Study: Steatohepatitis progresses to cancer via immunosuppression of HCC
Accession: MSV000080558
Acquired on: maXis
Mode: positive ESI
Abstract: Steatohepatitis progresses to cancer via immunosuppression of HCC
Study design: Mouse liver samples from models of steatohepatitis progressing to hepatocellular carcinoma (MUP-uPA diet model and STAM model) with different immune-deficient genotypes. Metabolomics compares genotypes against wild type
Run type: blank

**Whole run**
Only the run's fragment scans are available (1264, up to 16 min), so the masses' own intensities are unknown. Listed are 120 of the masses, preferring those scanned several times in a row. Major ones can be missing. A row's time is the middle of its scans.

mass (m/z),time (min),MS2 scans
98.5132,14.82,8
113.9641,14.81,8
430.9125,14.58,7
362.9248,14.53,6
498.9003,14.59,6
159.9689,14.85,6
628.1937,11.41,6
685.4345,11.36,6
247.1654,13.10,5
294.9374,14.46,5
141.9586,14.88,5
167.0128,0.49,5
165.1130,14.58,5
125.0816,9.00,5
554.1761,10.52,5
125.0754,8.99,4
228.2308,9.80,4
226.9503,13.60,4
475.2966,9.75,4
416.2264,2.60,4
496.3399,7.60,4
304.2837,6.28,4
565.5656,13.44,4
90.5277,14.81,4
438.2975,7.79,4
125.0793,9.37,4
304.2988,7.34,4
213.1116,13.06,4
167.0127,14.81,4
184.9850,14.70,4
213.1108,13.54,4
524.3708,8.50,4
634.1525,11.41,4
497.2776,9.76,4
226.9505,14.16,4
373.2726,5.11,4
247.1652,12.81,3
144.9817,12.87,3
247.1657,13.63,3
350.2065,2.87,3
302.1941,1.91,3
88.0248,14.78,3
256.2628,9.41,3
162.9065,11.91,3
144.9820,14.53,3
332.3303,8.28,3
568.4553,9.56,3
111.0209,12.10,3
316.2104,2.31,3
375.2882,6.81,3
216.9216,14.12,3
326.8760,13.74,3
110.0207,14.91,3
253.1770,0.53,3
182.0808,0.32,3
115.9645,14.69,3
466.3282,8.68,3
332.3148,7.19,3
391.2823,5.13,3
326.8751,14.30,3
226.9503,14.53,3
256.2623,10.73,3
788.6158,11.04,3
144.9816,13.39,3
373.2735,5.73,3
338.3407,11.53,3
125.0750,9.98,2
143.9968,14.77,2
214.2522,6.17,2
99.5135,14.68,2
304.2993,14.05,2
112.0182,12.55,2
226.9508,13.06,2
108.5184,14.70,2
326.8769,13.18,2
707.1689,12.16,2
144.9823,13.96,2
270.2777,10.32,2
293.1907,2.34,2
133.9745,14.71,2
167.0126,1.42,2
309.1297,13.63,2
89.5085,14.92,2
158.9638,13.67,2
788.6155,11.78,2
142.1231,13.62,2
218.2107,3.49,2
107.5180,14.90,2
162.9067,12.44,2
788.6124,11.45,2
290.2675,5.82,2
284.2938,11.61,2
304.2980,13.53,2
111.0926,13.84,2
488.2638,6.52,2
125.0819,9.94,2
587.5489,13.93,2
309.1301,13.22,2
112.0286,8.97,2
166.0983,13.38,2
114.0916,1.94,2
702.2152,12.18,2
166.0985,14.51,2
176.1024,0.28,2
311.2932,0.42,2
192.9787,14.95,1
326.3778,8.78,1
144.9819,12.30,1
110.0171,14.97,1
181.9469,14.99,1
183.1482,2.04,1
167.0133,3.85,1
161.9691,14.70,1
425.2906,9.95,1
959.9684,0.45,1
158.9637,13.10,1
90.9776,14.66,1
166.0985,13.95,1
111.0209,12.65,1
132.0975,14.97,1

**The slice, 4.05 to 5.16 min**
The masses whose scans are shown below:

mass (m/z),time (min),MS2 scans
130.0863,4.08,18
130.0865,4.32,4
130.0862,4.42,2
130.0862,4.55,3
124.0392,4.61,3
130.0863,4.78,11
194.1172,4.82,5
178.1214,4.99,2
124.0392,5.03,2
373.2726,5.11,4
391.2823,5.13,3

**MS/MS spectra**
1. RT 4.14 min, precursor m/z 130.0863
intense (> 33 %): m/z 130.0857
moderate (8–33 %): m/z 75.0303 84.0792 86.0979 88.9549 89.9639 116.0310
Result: Composition C6H12NO2+; not identified further.
Fragment ions:
84.0792 C5H10N+ loss of CH2O2
86.0979 C5H12N+ loss of CO2
130.0857 C6H12NO2+ precursor

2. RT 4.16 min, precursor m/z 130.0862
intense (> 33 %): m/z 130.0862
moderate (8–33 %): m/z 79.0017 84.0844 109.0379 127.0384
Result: Composition C6H12NO2+; not identified further.

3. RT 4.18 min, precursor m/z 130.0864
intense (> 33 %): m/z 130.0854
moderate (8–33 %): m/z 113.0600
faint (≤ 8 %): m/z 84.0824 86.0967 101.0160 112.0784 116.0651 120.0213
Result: Composition C6H12NO2+; not identified further.

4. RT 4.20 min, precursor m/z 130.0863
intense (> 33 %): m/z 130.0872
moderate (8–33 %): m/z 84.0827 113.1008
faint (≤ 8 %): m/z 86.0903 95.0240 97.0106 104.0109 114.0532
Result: Composition C6H12NO2+; not identified further.

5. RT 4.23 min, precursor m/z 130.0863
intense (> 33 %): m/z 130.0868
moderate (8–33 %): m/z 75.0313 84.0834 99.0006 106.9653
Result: C6H12NO2+; most likely C6H11NO2 as [M+H]+. No structure assigned.

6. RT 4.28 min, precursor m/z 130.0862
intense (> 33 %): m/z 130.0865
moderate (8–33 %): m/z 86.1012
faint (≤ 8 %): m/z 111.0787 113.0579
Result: Composition C6H12NO2+; not identified further.

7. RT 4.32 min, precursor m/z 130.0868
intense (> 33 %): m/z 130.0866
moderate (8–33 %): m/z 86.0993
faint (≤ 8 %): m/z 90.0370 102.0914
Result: C6H12NO2+; most likely C6H11NO2 as [M+H]+. No structure assigned.

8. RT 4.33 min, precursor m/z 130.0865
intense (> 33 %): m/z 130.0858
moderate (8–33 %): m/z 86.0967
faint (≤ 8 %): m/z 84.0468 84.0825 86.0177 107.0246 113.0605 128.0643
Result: C6H12NO2+; most likely C6H11NO2 as [M+H]+. No structure assigned.

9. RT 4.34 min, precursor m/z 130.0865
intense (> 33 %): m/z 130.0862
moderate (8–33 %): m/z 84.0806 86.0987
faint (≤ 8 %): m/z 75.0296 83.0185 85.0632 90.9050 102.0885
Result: C6H12NO2+; most likely C6H11NO2 as [M+H]+. No structure assigned.

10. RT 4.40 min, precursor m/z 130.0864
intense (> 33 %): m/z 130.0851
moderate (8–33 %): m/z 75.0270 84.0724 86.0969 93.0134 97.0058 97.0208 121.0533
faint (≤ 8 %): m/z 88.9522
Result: Tentative composition C6H12NO2+.

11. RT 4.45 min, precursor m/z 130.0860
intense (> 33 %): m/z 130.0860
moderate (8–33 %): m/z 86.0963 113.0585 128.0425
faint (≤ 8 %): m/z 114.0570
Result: C6H12NO2+; most likely C6H11NO2 as [M+H]+. No structure assigned.
Fragment ions:
86.0963 C5H12N+ loss of CO2
113.0585 C6H9O2+ loss of NH3
130.0860 C6H12NO2+ precursor

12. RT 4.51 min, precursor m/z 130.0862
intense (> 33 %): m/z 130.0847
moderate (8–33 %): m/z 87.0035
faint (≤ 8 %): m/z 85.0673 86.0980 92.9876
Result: C6H12NO2+; most likely C6H11NO2 as [M+H]+. No structure assigned.

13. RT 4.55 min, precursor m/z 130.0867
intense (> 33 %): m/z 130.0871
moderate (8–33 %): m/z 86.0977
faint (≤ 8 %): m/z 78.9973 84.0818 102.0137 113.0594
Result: C6H12NO2+; most likely C6H11NO2 as [M+H]+. No structure assigned.
Fragment ions:
84.0818 C5H10N+ loss of CH2O2
86.0977 C5H12N+ loss of CO2
113.0594 C6H9O2+ loss of NH3
130.0871 C6H12NO2+ precursor

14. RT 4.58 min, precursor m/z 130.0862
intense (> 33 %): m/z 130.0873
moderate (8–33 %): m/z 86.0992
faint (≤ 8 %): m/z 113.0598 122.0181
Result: Composition C6H12NO2+; not identified further.

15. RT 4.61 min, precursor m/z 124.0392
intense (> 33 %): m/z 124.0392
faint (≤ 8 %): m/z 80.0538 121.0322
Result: Composition C6H6NO2+; not identified further. A better scan would help confirm this.

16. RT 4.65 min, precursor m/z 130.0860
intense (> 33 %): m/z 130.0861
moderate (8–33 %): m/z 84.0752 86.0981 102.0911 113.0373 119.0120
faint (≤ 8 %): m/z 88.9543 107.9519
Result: Tentative composition C6H12NO2+.

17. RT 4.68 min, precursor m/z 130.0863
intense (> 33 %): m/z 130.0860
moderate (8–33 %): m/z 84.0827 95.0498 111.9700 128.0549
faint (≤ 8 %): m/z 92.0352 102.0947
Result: Tentative composition C6H12NO2+.

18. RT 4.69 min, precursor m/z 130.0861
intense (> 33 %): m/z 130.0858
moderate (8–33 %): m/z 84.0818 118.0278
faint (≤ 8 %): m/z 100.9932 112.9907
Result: C6H12NO2+; most likely C6H11NO2 as [M+H]+. No structure assigned.

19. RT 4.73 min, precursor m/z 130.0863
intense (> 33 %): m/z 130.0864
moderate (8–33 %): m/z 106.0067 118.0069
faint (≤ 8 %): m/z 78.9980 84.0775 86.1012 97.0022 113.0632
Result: Tentative composition C6H12NO2+.

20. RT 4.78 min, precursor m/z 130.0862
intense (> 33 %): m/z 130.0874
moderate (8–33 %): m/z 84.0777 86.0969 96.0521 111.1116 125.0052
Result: C6H12NO2+; most likely C6H11NO2 as [M+H]+. No structure assigned.

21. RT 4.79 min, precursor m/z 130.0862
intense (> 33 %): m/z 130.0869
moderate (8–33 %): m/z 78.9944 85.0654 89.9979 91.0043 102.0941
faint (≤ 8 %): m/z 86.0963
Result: Tentative composition C6H12NO2+.

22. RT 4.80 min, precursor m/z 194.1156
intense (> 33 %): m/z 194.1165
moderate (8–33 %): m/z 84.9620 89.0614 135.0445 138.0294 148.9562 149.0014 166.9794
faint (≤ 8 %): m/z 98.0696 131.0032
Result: Tentative composition C11H16NO2+. A better scan would help confirm this.

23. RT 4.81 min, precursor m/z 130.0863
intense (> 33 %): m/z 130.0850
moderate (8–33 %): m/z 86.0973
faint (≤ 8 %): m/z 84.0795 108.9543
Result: C6H12NO2+; most likely C6H11NO2 as [M+H]+. No structure assigned.
Fragment ions:
84.0795 C5H10N+ loss of CH2O2
86.0973 C5H12N+ loss of CO2
130.0850 C6H12NO2+ precursor

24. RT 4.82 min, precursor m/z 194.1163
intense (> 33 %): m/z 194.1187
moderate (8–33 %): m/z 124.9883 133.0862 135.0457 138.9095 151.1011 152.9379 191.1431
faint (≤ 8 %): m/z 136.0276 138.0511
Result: Composition C11H16NO2+; not identified further. A better scan would help confirm this.

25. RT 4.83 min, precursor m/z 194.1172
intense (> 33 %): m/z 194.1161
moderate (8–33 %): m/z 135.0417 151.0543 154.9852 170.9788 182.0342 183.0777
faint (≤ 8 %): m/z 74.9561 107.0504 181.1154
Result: Composition C11H16NO2+; not identified further. A better scan would help confirm this.

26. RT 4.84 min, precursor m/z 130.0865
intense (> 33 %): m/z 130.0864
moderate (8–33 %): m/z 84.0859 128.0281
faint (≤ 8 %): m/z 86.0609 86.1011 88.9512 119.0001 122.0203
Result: Tentative composition C6H12NO2+.

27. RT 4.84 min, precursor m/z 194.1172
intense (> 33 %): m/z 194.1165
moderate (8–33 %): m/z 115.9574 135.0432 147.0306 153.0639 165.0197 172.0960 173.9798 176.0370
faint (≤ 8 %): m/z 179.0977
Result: Tentative composition C11H16NO2+.

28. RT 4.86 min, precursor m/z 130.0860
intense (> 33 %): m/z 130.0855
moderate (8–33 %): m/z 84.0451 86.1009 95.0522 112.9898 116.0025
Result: C6H12NO2+; most likely C6H11NO2 as [M+H]+. No structure assigned.

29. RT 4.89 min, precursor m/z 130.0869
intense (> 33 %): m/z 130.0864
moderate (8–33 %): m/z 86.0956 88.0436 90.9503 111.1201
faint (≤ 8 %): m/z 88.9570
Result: C6H12NO2+; most likely C6H11NO2 as [M+H]+. No structure assigned.

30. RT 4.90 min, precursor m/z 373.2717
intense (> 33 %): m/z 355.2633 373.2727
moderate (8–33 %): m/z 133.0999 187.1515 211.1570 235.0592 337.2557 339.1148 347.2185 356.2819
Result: [M+H-2H2O]+ of C24H40O5; probably cholic acid, CC(CCC(=O)O)C1CCC2C3C(O)CC4CC(O)CCC4(C)C3CC(O)C12C or a near isomer. A better scan would help confirm this.
Fragment ions:
133.0999 C10H13+
337.2557 C24H33O+ loss of 2 H2O
355.2633 C24H35O2+ loss of H2O
373.2727 C24H37O3+ precursor
Ranked candidates for C24H40O5 [M+H-2H2O]+:
0.15 cholic acid, CC(CCC(=O)O)C1CCC2C3C(O)CC4CC(O)CCC4(C)C3CC(O)C12C
0.06 CC(CCC(=O)O)C1CCC2C3CCC4(O)CC(O)CCC4(C)C3CC(O)C12C
0.04 CC(CCC(=O)O)C1CCC2C3C(O)CC4CCC(O)CC4(C)C3CC(O)C12C
0.04 3a,4b,12a-Trihydroxy-5b-cholanoic acid, CC(CCC(=O)O)C1CCC2C3CCC4C(O)C(O)CCC4(C)C3CC(O)C12C
0.71 none of these

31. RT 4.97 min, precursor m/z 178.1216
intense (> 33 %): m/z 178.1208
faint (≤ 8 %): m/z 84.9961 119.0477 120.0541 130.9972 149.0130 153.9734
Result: Composition C11H16NO+; not identified further. A better scan would help confirm this.

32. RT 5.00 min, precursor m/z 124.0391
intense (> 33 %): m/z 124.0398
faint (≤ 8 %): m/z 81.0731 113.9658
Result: Composition C6H6NO2+; not identified further. A better scan would help confirm this.

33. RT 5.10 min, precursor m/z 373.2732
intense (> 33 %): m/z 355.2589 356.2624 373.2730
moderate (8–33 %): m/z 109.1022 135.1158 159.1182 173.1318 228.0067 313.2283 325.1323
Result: Composition C24H37O3+; not identified further.
Fragment ions:
109.1022 C8H13+
135.1158 C10H15+
159.1182 C12H15+
173.1318 C13H17+
355.2589 C24H35O2+ loss of H2O
373.2730 C24H37O3+ precursor

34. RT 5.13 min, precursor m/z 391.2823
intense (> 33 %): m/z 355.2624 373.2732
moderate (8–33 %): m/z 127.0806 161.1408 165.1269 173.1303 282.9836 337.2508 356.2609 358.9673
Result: This mass peaks at the same time as that of scan 30, and together they fit one molecule, C24H40O5, as [M+H-2H2O]+ there and [M+H-H2O]+ here. The ion is then C24H39O4+.
Fragment ions:
165.1269 C11H17O+
337.2508 C24H33O+ loss of 3 H2O
355.2624 C24H35O2+ loss of 2 H2O
373.2732 C24H37O3+ loss of H2O

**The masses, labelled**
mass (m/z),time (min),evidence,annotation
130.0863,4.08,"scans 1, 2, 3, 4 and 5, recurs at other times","probably C6H11NO2 [M+H]+ (perhaps background, or a peak's tail)"
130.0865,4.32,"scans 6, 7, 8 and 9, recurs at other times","probably C6H11NO2 [M+H]+ (perhaps background, or a peak's tail)"
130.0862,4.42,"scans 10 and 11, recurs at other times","probably C6H11NO2 [M+H]+ (perhaps background, or a peak's tail)"
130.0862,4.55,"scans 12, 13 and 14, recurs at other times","probably C6H11NO2 [M+H]+ (perhaps background, or a peak's tail)"
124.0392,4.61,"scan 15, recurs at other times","probably C6H6NO2+ (perhaps background, or a peak's tail)"
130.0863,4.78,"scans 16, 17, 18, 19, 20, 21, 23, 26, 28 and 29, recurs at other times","probably C6H11NO2 [M+H]+ (perhaps background, or a peak's tail)"
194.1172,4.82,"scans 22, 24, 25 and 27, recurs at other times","tentatively C11H16NO2+ (perhaps background, or a peak's tail)"
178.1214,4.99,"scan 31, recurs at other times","probably C11H16NO+ (perhaps background, or a peak's tail)"
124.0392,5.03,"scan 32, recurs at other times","probably C6H6NO2+ (perhaps background, or a peak's tail)"
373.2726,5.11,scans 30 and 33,"likely cholic acid or an isomer, C24H40O5 [M+H-2H2O]+"
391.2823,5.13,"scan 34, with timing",probably [M+H-H2O]+ of the molecule that gives 373.2726 (likely cholic acid or an isomer)

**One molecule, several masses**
- At 5.11 min, 2 masses probably come from one molecule, likely cholic acid or an isomer (C24H40O5): 373.2726 [M+H-2H2O]+ and 391.2823 [M+H-H2O]+.